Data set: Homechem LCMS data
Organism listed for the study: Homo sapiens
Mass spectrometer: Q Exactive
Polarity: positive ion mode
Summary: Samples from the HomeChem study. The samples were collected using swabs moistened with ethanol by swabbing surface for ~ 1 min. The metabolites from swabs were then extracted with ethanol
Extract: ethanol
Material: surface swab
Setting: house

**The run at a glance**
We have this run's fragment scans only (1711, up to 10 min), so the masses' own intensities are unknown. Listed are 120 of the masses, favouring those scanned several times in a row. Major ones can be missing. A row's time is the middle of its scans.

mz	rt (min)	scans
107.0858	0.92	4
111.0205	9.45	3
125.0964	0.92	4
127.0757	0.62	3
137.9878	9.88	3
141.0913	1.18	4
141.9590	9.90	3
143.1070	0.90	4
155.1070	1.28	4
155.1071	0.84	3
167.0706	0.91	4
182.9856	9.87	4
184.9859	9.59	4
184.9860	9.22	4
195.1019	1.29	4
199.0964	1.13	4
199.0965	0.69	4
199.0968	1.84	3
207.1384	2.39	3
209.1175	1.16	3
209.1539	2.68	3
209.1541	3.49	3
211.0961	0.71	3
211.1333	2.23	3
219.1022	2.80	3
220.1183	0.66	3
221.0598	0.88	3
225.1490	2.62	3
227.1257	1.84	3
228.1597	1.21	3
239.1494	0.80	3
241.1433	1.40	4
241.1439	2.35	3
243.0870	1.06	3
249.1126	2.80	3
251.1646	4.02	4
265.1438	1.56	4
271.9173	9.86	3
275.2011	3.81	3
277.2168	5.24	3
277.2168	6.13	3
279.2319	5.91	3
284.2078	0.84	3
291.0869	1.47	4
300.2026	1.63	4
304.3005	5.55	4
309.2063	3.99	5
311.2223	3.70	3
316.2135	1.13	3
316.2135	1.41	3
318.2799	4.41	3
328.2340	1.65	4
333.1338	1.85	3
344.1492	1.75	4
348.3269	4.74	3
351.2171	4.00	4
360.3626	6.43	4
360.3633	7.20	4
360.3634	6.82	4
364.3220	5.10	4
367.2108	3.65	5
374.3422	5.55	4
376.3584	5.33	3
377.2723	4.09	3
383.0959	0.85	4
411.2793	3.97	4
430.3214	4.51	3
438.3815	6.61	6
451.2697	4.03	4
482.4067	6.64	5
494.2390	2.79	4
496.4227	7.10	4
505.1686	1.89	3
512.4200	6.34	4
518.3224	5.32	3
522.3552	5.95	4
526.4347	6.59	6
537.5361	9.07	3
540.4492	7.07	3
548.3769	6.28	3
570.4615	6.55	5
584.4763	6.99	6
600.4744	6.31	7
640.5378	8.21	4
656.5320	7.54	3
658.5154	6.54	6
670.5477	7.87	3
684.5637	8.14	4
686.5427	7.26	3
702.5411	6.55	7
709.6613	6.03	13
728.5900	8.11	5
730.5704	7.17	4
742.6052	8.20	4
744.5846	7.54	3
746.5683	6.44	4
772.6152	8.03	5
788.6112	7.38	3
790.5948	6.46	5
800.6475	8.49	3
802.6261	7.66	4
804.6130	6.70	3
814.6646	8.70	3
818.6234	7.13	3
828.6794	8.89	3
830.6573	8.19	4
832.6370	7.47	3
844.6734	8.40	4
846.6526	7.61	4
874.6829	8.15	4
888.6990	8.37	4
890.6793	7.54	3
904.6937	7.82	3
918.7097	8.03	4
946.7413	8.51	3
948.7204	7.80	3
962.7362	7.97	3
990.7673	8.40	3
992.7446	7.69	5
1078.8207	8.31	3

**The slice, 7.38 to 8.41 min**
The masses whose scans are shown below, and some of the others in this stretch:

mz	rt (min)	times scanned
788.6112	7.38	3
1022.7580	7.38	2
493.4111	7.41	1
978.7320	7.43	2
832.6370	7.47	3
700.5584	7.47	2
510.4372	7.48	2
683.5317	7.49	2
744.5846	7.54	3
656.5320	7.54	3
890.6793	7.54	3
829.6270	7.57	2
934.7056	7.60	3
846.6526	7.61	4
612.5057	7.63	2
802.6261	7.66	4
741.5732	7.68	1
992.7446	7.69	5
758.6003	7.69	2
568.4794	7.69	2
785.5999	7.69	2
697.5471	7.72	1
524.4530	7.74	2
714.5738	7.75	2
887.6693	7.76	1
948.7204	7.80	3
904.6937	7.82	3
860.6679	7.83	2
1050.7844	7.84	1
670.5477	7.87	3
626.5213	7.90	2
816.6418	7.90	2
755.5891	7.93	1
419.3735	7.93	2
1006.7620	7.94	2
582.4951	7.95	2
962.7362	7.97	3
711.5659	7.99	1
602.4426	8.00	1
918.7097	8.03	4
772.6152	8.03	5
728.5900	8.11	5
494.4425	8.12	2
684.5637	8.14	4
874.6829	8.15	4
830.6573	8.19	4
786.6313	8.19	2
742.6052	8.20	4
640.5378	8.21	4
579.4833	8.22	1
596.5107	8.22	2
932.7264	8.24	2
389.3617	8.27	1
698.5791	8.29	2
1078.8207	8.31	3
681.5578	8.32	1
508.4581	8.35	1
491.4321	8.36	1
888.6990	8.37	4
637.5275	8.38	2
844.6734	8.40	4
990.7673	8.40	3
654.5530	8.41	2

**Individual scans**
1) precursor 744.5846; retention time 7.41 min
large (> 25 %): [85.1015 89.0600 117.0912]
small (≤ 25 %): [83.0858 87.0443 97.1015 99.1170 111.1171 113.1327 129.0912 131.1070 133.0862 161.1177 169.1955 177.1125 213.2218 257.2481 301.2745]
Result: Tentatively CCCCCCCCCCCCCCCCOCCOCCOCCOCCOCCOCCOCCOCCOCCOCCOCCO or a related isomer (C38H78O12, [M+NH4]+).
Peaks: 83.0858 C6H11+; 85.1015 C6H13+; 87.0443 C4H7O2+; 89.0600 C4H9O2+; 97.1015 C7H13+; 99.1170 C7H15+; 111.1171 C8H15+; 117.0912 C6H13O2+; 131.1070 C7H15O2+; 133.0862 C6H13O3+; 169.1955 C12H25+; 177.1125 C8H17O4+; 257.2481 C16H33O2+; 301.2745 C18H37O3+

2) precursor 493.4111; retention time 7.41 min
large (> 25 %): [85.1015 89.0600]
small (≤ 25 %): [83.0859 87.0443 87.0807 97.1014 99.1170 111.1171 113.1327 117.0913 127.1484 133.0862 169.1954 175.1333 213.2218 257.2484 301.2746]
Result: Tentatively CCCCCCCCCCCCCCCOCCOCCOCCOCCOCCOCCO or a related isomer (C27H56O7, [M+H]+).
Peaks: 83.0859 C6H11+; 85.1015 C6H13+; 87.0443 C4H7O2+; 87.0807 C5H11O+; 97.1014 C7H13+; 99.1170 C7H15+; 111.1171 C8H15+; 113.1327 C8H17+; 117.0913 C6H13O2+; 169.1954 C12H25+; 213.2218 C14H29O+; 301.2746 C18H37O3+

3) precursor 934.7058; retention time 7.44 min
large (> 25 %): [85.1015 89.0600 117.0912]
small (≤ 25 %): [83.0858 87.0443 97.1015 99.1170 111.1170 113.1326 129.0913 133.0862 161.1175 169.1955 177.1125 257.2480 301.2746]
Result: Ion C47H100NO16+, likely [M+NH4]+ of C47H96O16; structure open.
Peaks: 83.0858 C6H11+; 85.1015 C6H13+; 87.0443 C4H7O2+; 89.0600 C4H9O2+; 97.1015 C7H13+; 99.1170 C7H15+; 111.1170 C8H15+; 117.0912 C6H13O2+; 133.0862 C6H13O3+; 161.1175 C8H17O3+; 177.1125 C8H17O4+; 257.2480 C16H33O2+; 301.2746 C18H37O3+

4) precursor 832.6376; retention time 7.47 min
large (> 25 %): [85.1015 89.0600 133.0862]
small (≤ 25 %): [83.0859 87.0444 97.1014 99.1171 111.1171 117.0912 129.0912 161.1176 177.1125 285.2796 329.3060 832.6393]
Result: Tentatively CCCCCCCCCCCCCCCCOCCOCCOCCOCCOCCOCCOCCOCCOCCOCCOCCOCCOCCO or a related isomer (C42H86O14, [M+NH4]+). Class: Organooxygen compounds.
Peaks: 83.0859 C6H11+; 85.1015 C6H13+; 87.0444 C4H7O2+; 89.0600 C4H9O2+; 97.1014 C7H13+; 111.1171 C8H15+; 117.0912 C6H13O2+; 133.0862 C6H13O3+; 161.1176 C8H17O3+; 177.1125 C8H17O4+; 285.2796 C18H37O2+; 832.6393 C42H90NO14+ (precursor)

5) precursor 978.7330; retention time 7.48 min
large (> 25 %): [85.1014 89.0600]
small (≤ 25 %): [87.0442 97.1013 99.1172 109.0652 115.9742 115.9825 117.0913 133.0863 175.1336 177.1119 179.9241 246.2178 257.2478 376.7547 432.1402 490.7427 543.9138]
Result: Ion C49H104NO17+, likely [M+NH4]+ of C49H100O17; structure open.
Peaks: 85.1014 C6H13+; 87.0442 C4H7O2+; 89.0600 C4H9O2+; 97.1013 C7H13+; 99.1172 C7H15+; 109.0652 C7H9O+; 117.0913 C6H13O2+; 133.0863 C6H13O3+; 175.1336 C9H19O3+; 177.1119 C8H17O4+; 257.2478 C16H33O2+

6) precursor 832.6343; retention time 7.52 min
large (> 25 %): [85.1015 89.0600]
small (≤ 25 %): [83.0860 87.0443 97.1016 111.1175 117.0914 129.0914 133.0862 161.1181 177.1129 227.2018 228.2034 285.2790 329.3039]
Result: Tentatively CCCCCCCCCCCCCCCCOCCOCCOCCOCCOCCOCCOCCOCCOCCOCCOCCOCCOCCO or a related isomer (C42H86O14, [M+NH4]+).
Peaks: 83.0860 C6H11+; 85.1015 C6H13+; 87.0443 C4H7O2+; 89.0600 C4H9O2+; 97.1016 C7H13+; 117.0914 C6H13O2+; 133.0862 C6H13O3+; 161.1181 C8H17O3+; 177.1129 C8H17O4+; 227.2018 C14H27O2+; 285.2790 C18H37O2+

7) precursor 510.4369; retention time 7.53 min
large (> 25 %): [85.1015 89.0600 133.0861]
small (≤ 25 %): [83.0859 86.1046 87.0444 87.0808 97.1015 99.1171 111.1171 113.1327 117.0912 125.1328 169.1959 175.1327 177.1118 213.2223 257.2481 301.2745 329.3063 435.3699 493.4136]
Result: Comes out with scan 2, and the two masses fit one molecule, C27H56O7, as [M+H]+ there and [M+NH4]+ here. Tentatively CCCCCCCCCCCCCCCOCCOCCOCCOCCOCCOCCO or a related isomer (C27H56O7, [M+NH4]+).
Peaks: 83.0859 C6H11+; 85.1015 C6H13+; 87.0444 C4H7O2+; 87.0808 C5H11O+; 97.1015 C7H13+; 99.1171 C7H15+; 111.1171 C8H15+; 113.1327 C8H17+; 117.0912 C6H13O2+; 125.1328 C9H17+; 169.1959 C12H25+; 175.1327 C9H19O3+; 213.2223 C14H29O+; 257.2481 C16H33O2+; 435.3699 C24H51O6+ (loss of C3H9NO)

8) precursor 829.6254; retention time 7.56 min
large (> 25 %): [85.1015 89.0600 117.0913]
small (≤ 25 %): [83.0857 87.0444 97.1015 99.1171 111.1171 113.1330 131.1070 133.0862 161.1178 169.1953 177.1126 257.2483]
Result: Tentative composition C43H89O14+. This ion alone may not settle the call.
Peaks: 83.0857 C6H11+; 85.1015 C6H13+; 87.0444 C4H7O2+; 89.0600 C4H9O2+; 97.1015 C7H13+; 99.1171 C7H15+; 111.1171 C8H15+; 117.0913 C6H13O2+; 131.1070 C7H15O2+; 133.0862 C6H13O3+; 161.1178 C8H17O3+; 177.1126 C8H17O4+; 257.2483 C16H33O2+

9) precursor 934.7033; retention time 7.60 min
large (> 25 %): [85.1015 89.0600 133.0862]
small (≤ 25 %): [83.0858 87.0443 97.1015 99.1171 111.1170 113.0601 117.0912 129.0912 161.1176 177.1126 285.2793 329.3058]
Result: Ion C47H100NO16+, likely [M+NH4]+ of C47H96O16; structure open.
Peaks: 83.0858 C6H11+; 85.1015 C6H13+; 87.0443 C4H7O2+; 89.0600 C4H9O2+; 97.1015 C7H13+; 111.1170 C8H15+; 117.0912 C6H13O2+; 133.0862 C6H13O3+; 161.1176 C8H17O3+; 177.1126 C8H17O4+; 285.2793 C18H37O2+

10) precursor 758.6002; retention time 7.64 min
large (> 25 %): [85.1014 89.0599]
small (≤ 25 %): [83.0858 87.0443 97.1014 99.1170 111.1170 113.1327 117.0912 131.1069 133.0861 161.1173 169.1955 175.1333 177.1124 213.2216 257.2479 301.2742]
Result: Tentatively CCCCCCCCCCCCCCCCCOCCOCCOCCOCCOCCOCCOCCOCCOCCOCCOCCO or a related isomer (C39H80O12, [M+NH4]+).
Peaks: 83.0858 C6H11+; 85.1014 C6H13+; 87.0443 C4H7O2+; 89.0599 C4H9O2+; 97.1014 C7H13+; 99.1170 C7H15+; 111.1170 C8H15+; 113.1327 C8H17+; 117.0912 C6H13O2+; 131.1069 C7H15O2+; 133.0861 C6H13O3+; 161.1173 C8H17O3+; 169.1955 C12H25+; 177.1124 C8H17O4+; 257.2479 C16H33O2+; 301.2742 C18H37O3+

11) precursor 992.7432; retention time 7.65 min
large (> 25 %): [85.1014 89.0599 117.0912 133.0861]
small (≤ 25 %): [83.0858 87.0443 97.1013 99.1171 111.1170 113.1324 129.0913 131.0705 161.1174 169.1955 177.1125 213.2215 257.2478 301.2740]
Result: Tentatively CCCCCCCCCCCCCCCCCCOCCOCCOCCOCCOCCOCCOCCOCCOCCOCCOCCOCCOCCOCCOCCOCCO or a related isomer (C50H102O17, [M+NH4]+).
Peaks: 83.0858 C6H11+; 85.1014 C6H13+; 87.0443 C4H7O2+; 89.0599 C4H9O2+; 97.1013 C7H13+; 99.1171 C7H15+; 111.1170 C8H15+; 117.0912 C6H13O2+; 133.0861 C6H13O3+; 161.1174 C8H17O3+; 177.1125 C8H17O4+; 257.2478 C16H33O2+; 301.2740 C18H37O3+

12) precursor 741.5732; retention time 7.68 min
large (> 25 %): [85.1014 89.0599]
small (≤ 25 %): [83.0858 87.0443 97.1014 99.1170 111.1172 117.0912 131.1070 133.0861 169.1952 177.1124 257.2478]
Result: Appears at about the same time as scan 10, and together they fit one molecule, C39H80O12, as [M+NH4]+ there and [M+H]+ here. So this ion is probably C39H81O12+.
Peaks: 85.1014 C6H13+; 87.0443 C4H7O2+; 89.0599 C4H9O2+; 97.1014 C7H13+; 111.1172 C8H15+; 117.0912 C6H13O2+; 133.0861 C6H13O3+; 177.1124 C8H17O4+; 257.2478 C16H33O2+
Structure candidates for C39H80O12 [M+H]+, most likely first: CCCCCCCCCCCCOCCOCCOCCOCCOCCOCCOCCOCCOCCOCCOCCOCC(C)CC: 0.15; CCCCCCCCCCCCOCCOCCOCCOCCOCCOCCOCCOCCOCCOCCOCCOCCCCC: 0.12; CCCCCCCCCCCCOCC(C)OCC(C)OCC(C)OCC(C)OCC(C)OCCOCCOCCOCCOCCOCCO: 0.05; not listed: 0.68

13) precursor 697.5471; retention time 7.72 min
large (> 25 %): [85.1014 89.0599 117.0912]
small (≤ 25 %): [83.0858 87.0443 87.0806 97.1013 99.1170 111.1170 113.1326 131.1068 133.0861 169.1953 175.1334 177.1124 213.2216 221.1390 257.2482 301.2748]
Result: Tentatively CCCCCCCCCCCCCCCCCOCCOCCOCCOCCOCCOCCOCCOCCOCCOCCO or a related isomer (C37H76O11, [M+H]+).
Peaks: 83.0858 C6H11+; 85.1014 C6H13+; 87.0443 C4H7O2+; 87.0806 C5H11O+; 97.1013 C7H13+; 99.1170 C7H15+; 111.1170 C8H15+; 113.1326 C8H17+; 117.0912 C6H13O2+; 131.1068 C7H15O2+; 169.1953 C12H25+; 175.1334 C9H19O3+; 213.2216 C14H29O+; 257.2482 C16H33O2+; 301.2748 C18H37O3+

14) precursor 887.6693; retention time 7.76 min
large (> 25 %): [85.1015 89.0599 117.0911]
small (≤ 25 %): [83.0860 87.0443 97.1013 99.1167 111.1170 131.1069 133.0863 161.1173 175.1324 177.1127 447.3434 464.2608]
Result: Tentative composition C46H95O15+. This ion alone may not settle the call.
Peaks: 83.0860 C6H11+; 85.1015 C6H13+; 87.0443 C4H7O2+; 89.0599 C4H9O2+; 97.1013 C7H13+; 111.1170 C8H15+; 117.0911 C6H13O2+; 133.0863 C6H13O3+; 161.1173 C8H17O3+; 177.1127 C8H17O4+

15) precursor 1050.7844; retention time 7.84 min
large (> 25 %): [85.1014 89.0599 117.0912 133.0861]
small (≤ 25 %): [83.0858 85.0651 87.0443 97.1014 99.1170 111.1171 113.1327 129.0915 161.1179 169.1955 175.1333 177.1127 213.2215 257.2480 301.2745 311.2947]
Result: Small ions: 161.1179 C8H17O3+, 133.0861 C6H13O3+, 117.0912 C6H13O2+, 99.1170 C7H15+, 97.1014 C7H13+, 89.0599 C4H9O2+, 87.0443 C4H7O2+, 85.1014 C6H13+.

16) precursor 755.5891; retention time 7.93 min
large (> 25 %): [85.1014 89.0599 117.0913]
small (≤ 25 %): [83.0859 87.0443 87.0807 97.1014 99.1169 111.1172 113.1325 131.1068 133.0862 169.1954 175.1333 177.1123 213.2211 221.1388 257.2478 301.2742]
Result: Ion C40H83O12+, likely [M+H]+ of C40H82O12; structure open. Class: Organooxygen compounds.
Peaks: 83.0859 C6H11+; 85.1014 C6H13+; 87.0443 C4H7O2+; 87.0807 C5H11O+; 89.0599 C4H9O2+; 97.1014 C7H13+; 99.1169 C7H15+; 111.1172 C8H15+; 113.1325 C8H17+; 117.0913 C6H13O2+; 131.1068 C7H15O2+; 133.0862 C6H13O3+; 169.1954 C12H25+; 175.1333 C9H19O3+; 177.1123 C8H17O4+; 213.2211 C14H29O+; 257.2478 C16H33O2+; 301.2742 C18H37O3+

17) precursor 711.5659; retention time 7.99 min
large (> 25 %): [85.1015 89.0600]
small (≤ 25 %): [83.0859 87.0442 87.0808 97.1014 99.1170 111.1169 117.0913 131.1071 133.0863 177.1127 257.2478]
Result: Ion C38H79O11+, likely [M+H]+ of C38H78O11; structure open.
Peaks: 83.0859 C6H11+; 85.1015 C6H13+; 87.0442 C4H7O2+; 97.1014 C7H13+; 111.1169 C8H15+; 117.0913 C6H13O2+; 131.1071 C7H15O2+; 257.2478 C16H33O2+
Structure candidates for C38H78O11 [M+H]+, most likely first: CCCCCCCCCCCCOCCOCCOCCOCCOCCOCCOCCOCCOCCOCCOCCCCCC: 0.15; CCCCCCCCCCCCOCC(C)OCC(C)OCC(C)OCC(C)OCC(C)OCC(C)OCCOCCOCCOCCO: 0.15; CCCCCCCCCCCCCCCCCCOCCOCCOCCOCCOCCOCCOCCOCCOCCOCCO: 0.10; not listed: 0.60

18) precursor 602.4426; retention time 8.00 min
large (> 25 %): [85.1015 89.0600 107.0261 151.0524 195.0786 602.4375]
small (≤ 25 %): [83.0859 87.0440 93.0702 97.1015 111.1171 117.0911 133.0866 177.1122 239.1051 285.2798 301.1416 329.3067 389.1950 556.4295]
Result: Small ions: 133.0866 C6H13O3+, 117.0911 C6H13O2+, 111.1171 C8H15+, 97.1015 C7H13+, 89.0600 C4H9O2+, 85.1015 C6H13+, 83.0859 C6H11+.

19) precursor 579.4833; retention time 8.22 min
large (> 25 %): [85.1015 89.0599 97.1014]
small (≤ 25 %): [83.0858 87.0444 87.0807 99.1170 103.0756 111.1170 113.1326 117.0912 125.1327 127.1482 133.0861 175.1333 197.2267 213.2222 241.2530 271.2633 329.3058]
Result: Tentatively CCCCCCCCCCCCCCOCC(C)OCC(C)OCC(C)OCC(C)OCCOCCOCCO or a related isomer (C32H66O8, [M+H]+).
Peaks: 83.0858 C6H11+; 85.1015 C6H13+; 87.0444 C4H7O2+; 87.0807 C5H11O+; 97.1014 C7H13+; 99.1170 C7H15+; 103.0756 C5H11O2+; 111.1170 C8H15+; 113.1326 C8H17+; 117.0912 C6H13O2+; 125.1327 C9H17+; 127.1482 C9H19+; 175.1333 C9H19O3+; 241.2530 C16H33O+; 271.2633 C17H35O2+; 329.3058 C20H41O3+
Structure candidates for C32H66O8 [M+H]+, most likely first: CCCCCCCCCCCCCCOCC(C)OCC(C)OCC(C)OCC(C)OCCOCCOCCO: 0.38; CCCCCCCCCCCCCOCC(C)OCC(C)OCC(C)OCC(C)OCC(C)OCCOCCO: 0.08; not listed: 0.54

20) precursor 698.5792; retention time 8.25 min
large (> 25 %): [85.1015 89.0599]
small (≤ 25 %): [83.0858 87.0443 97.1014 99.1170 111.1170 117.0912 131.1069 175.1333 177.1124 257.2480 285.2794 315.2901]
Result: Ion C37H80NO10+, likely [M+NH4]+ of C37H76O10; structure open. Class: Organooxygen compounds.
Peaks: 83.0858 C6H11+; 85.1015 C6H13+; 87.0443 C4H7O2+; 97.1014 C7H13+; 111.1170 C8H15+; 117.0912 C6H13O2+; 131.1069 C7H15O2+; 257.2480 C16H33O2+; 285.2794 C18H37O2+; 315.2901 C19H39O3+
Structure candidates for C37H76O10 [M+NH4]+, most likely first: CCCCCCCCCCCCCCOCC(C)OCC(C)OCC(C)OCC(C)OCC(C)OCCOCCOCCOCCO: 0.10; not listed: 0.90

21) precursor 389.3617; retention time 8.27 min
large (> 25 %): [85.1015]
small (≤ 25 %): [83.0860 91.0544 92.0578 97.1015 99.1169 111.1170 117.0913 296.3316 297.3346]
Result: Ion C23H49O4+, likely [M+H]+ of C23H48O4; structure open.
Peaks: 83.0860 C6H11+; 85.1015 C6H13+; 91.0544 C7H7+; 97.1015 C7H13+; 99.1169 C7H15+; 117.0913 C6H13O2+
Structure candidates for C23H48O4 [M+H]+, most likely first: CCCCCCCCCCCCCCOCC(C)OCC(C)OCC(C)O: 0.06; 2-[2-(2-heptadecoxyethoxy)ethoxy]ethanol, CCCCCCCCCCCCCCCCCOCCOCCOCCO: 0.04; not listed: 0.90

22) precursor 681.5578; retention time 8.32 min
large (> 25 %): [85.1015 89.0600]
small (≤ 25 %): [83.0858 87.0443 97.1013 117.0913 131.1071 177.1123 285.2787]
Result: Small ions: 131.1071 C7H15O2+, 117.0913 C6H13O2+, 97.1013 C7H13+, 89.0600 C4H9O2+, 87.0443 C4H7O2+, 85.1015 C6H13+, 83.0858 C6H11+. Formula candidates: C41H78O5P+, score 0.08.

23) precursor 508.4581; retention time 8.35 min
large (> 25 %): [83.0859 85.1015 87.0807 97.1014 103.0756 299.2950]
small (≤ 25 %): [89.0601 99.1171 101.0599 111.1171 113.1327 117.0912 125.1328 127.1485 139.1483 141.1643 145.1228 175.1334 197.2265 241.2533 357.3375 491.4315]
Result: Ion C28H62NO6+, likely [M+NH4]+ of C28H58O6; structure open.
Peaks: 83.0859 C6H11+; 85.1015 C6H13+; 87.0807 C5H11O+; 97.1014 C7H13+; 99.1171 C7H15+; 103.0756 C5H11O2+; 111.1171 C8H15+; 113.1327 C8H17+; 117.0912 C6H13O2+; 125.1328 C9H17+; 127.1485 C9H19+; 141.1643 C10H21+; 145.1228 C8H17O2+; 175.1334 C9H19O3+; 197.2265 C14H29+; 241.2533 C16H33O+; 491.4315 C28H59O6+ (loss of NH3)

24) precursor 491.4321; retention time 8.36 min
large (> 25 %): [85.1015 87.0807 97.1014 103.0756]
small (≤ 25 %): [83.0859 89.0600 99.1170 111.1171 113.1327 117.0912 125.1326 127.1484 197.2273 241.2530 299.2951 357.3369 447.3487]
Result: Elutes with scan 23, and together they fit one molecule, C28H58O6, as [M+NH4]+ there and [M+H]+ here. The ion is then C28H59O6+.
Peaks: 83.0859 C6H11+; 85.1015 C6H13+; 87.0807 C5H11O+; 97.1014 C7H13+; 99.1170 C7H15+; 103.0756 C5H11O2+; 111.1171 C8H15+; 113.1327 C8H17+; 117.0912 C6H13O2+; 125.1326 C9H17+; 241.2530 C16H33O+; 299.2951 C19H39O2+; 357.3369 C22H45O3+

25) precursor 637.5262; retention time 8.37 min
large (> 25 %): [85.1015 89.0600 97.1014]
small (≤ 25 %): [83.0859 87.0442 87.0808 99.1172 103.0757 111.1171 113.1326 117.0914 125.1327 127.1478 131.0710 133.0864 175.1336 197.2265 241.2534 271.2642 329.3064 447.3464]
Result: Ion formula C35H73O9+; adduct and structure open. This ion alone may not settle the call.
Peaks: 83.0859 C6H11+; 85.1015 C6H13+; 87.0442 C4H7O2+; 87.0808 C5H11O+; 97.1014 C7H13+; 99.1172 C7H15+; 103.0757 C5H11O2+; 111.1171 C8H15+; 113.1326 C8H17+; 117.0914 C6H13O2+; 125.1327 C9H17+; 175.1336 C9H19O3+; 241.2534 C16H33O+; 271.2642 C17H35O2+; 329.3064 C20H41O3+

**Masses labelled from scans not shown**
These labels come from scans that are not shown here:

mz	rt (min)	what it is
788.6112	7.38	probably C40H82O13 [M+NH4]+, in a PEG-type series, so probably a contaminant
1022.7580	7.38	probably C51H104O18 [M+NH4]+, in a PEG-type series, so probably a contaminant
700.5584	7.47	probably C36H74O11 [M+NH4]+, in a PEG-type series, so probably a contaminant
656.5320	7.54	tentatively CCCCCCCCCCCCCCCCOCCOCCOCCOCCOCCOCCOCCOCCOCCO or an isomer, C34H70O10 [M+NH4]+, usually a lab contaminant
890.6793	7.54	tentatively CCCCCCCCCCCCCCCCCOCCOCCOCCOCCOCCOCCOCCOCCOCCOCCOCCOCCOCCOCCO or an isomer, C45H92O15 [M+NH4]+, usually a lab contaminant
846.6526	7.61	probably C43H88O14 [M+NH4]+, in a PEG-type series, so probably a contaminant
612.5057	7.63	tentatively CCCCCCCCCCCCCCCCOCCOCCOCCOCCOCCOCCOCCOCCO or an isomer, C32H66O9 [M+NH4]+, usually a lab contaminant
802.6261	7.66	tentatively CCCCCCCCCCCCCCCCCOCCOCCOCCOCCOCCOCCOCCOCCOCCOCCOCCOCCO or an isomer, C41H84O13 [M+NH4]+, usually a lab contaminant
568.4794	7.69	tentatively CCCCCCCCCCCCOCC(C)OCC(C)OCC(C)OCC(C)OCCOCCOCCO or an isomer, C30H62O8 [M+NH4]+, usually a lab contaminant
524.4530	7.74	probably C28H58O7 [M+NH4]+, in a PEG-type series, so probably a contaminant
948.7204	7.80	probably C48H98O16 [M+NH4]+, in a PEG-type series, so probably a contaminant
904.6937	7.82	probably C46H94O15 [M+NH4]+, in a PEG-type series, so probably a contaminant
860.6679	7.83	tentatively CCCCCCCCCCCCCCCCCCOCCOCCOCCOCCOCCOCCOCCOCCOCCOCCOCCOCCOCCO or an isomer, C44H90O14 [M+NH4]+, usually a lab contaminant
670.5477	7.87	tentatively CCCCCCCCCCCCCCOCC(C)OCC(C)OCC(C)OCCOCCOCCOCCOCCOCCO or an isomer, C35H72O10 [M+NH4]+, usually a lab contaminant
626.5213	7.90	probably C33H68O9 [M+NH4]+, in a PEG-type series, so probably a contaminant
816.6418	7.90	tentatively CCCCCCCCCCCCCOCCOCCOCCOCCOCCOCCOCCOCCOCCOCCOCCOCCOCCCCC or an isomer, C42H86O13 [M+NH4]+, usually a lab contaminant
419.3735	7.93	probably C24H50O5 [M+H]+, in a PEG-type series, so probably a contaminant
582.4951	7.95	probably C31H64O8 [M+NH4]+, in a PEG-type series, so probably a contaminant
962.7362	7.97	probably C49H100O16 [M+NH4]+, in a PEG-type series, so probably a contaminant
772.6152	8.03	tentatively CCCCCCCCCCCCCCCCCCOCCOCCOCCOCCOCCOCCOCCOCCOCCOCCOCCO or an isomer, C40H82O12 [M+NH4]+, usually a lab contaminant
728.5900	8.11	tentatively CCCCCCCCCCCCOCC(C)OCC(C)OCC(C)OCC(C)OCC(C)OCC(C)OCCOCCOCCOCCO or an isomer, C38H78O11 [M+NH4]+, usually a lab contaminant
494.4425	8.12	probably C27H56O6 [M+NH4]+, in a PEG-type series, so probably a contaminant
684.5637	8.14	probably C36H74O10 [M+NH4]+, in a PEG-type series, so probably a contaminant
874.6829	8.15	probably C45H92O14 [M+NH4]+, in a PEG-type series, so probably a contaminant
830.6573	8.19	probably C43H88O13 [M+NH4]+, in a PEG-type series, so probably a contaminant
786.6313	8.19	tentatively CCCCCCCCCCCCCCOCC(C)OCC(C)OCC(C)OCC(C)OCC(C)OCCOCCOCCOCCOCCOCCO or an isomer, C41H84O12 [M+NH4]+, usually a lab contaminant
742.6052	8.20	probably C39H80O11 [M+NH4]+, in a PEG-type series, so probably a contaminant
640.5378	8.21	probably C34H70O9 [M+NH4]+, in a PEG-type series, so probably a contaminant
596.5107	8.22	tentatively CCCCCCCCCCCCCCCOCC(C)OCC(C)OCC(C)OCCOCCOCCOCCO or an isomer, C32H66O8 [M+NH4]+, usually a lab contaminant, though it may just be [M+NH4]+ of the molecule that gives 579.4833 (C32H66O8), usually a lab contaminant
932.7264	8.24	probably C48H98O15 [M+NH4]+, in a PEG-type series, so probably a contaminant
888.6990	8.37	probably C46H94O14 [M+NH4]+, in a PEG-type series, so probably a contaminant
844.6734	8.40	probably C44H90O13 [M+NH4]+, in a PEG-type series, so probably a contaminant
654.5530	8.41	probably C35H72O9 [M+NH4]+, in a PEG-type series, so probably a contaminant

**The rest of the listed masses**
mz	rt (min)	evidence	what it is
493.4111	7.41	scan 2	tentatively CCCCCCCCCCCCCCCOCCOCCOCCOCCOCCOCCO or an isomer, C27H56O7 [M+H]+, usually a lab contaminant
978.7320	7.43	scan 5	probably C49H100O17 [M+NH4]+, in a PEG-type series, so probably a contaminant
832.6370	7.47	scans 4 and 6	tentatively CCCCCCCCCCCCCCCCOCCOCCOCCOCCOCCOCCOCCOCCOCCOCCOCCOCCOCCO or an isomer, C42H86O14 [M+NH4]+, usually a lab contaminant
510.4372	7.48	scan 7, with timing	probably [M+NH4]+ of the molecule that gives 493.4111 (tentatively CCCCCCCCCCCCCCCOCCOCCOCCOCCOCCOCCO or an isomer), usually a lab contaminant
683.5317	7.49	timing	probably [M+H]+ of the molecule that gives 700.5584 (C36H74O11), in a PEG-type series, so probably a contaminant
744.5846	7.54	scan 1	tentatively CCCCCCCCCCCCCCCCOCCOCCOCCOCCOCCOCCOCCOCCOCCOCCOCCO or an isomer, C38H78O12 [M+NH4]+, usually a lab contaminant
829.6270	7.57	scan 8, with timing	probably [M+H]+ of the molecule that gives 846.6526 (C43H88O14), in a PEG-type series, so probably a contaminant
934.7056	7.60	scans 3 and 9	probably C47H96O16 [M+NH4]+, in a PEG-type series, so probably a contaminant
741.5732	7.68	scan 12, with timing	probably [M+H]+ of the molecule that gives 758.6003 (C39H80O12), usually a lab contaminant
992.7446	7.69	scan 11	tentatively CCCCCCCCCCCCCCCCCCOCCOCCOCCOCCOCCOCCOCCOCCOCCOCCOCCOCCOCCOCCOCCOCCO or an isomer, C50H102O17 [M+NH4]+, usually a lab contaminant
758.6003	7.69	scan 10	tentatively CCCCCCCCCCCCCCCCCOCCOCCOCCOCCOCCOCCOCCOCCOCCOCCOCCO or an isomer, C39H80O12 [M+NH4]+, usually a lab contaminant
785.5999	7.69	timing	probably [M+H]+ of the molecule that gives 802.6261 (C41H84O13), usually a lab contaminant
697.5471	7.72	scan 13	tentatively CCCCCCCCCCCCCCCCCOCCOCCOCCOCCOCCOCCOCCOCCOCCOCCO or an isomer, C37H76O11 [M+H]+, usually a lab contaminant
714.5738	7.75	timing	probably [M+NH4]+ of the molecule that gives 697.5471 (C37H76O11), usually a lab contaminant
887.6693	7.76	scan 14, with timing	probably [M+H]+ of the molecule that gives 904.6937 (C46H94O15), in a PEG-type series, so probably a contaminant
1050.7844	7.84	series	probably a PEG-type polymer or detergent, one of a series 44.026 Da apart in neutral mass
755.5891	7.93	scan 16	probably C40H82O12 [M+H]+
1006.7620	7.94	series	probably a PEG-type polymer or detergent, one of a series 44.026 Da apart in neutral mass
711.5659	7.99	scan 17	probably C38H78O11 [M+H]+
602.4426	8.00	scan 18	no label
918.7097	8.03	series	probably a PEG-type polymer or detergent, one of a series 44.026 Da apart in neutral mass
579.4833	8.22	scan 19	tentatively CCCCCCCCCCCCCCOCC(C)OCC(C)OCC(C)OCC(C)OCCOCCOCCO or an isomer, C32H66O8 [M+H]+, usually a lab contaminant
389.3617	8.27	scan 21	probably C23H48O4 [M+H]+
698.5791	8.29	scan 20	probably C37H76O10 [M+NH4]+, in a PEG-type series, so probably a contaminant
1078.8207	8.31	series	probably a PEG-type polymer or detergent, one of a series 44.026 Da apart in neutral mass
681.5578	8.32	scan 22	no label
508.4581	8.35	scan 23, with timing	probably [M+NH4]+ of the molecule that gives 491.4321 (C28H58O6)
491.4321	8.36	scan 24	probably C28H58O6 [M+H]+
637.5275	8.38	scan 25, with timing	probably [M+H]+ of the molecule that gives 654.5530 (C35H72O9), in a PEG-type series, so probably a contaminant
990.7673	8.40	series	probably a PEG-type polymer or detergent, one of a series 44.026 Da apart in neutral mass

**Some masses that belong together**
- At 7.41 min, 2 masses probably come from one molecule, tentatively CCCCCCCCCCCCCCCOCCOCCOCCOCCOCCOCCO or an isomer (C27H56O7), usually a lab contaminant: 493.4111 [M+H]+ and 510.4372 [M+NH4]+.
- At 7.47 min, 2 masses probably come from one molecule, C36H74O11, in a PEG-type series, so probably a contaminant: 700.5584 [M+NH4]+ and 683.5317 [M+H]+.
- At 7.61 min, 2 masses probably come from one molecule, C43H88O14, in a PEG-type series, so probably a contaminant: 846.6526 [M+NH4]+ and 829.6270 [M+H]+.
- At 7.66 min, 2 masses probably come from one molecule, tentatively CCCCCCCCCCCCCCCCCOCCOCCOCCOCCOCCOCCOCCOCCOCCOCCOCCOCCO or an isomer (C41H84O13), usually a lab contaminant: 802.6261 [M+NH4]+ and 785.5999 [M+H]+.
- At 7.69 min, 2 masses probably come from one molecule, tentatively CCCCCCCCCCCCCCCCCOCCOCCOCCOCCOCCOCCOCCOCCOCCOCCOCCO or an isomer (C39H80O12), usually a lab contaminant: 758.6003 [M+NH4]+ and 741.5732 [M+H]+.
- At 7.72 min, 2 masses probably come from one molecule, tentatively CCCCCCCCCCCCCCCCCOCCOCCOCCOCCOCCOCCOCCOCCOCCOCCO or an isomer (C37H76O11), usually a lab contaminant: 697.5471 [M+H]+ and 714.5738 [M+NH4]+.
- At 7.82 min, 2 masses probably come from one molecule, C46H94O15, in a PEG-type series, so probably a contaminant: 904.6937 [M+NH4]+ and 887.6693 [M+H]+.
- At 8.36 min, 2 masses probably come from one molecule, C28H58O6: 491.4321 [M+H]+ and 508.4581 [M+NH4]+.
- At 8.41 min, 2 masses probably come from one molecule, C35H72O9, in a PEG-type series, so probably a contaminant: 654.5530 [M+NH4]+ and 637.5275 [M+H]+.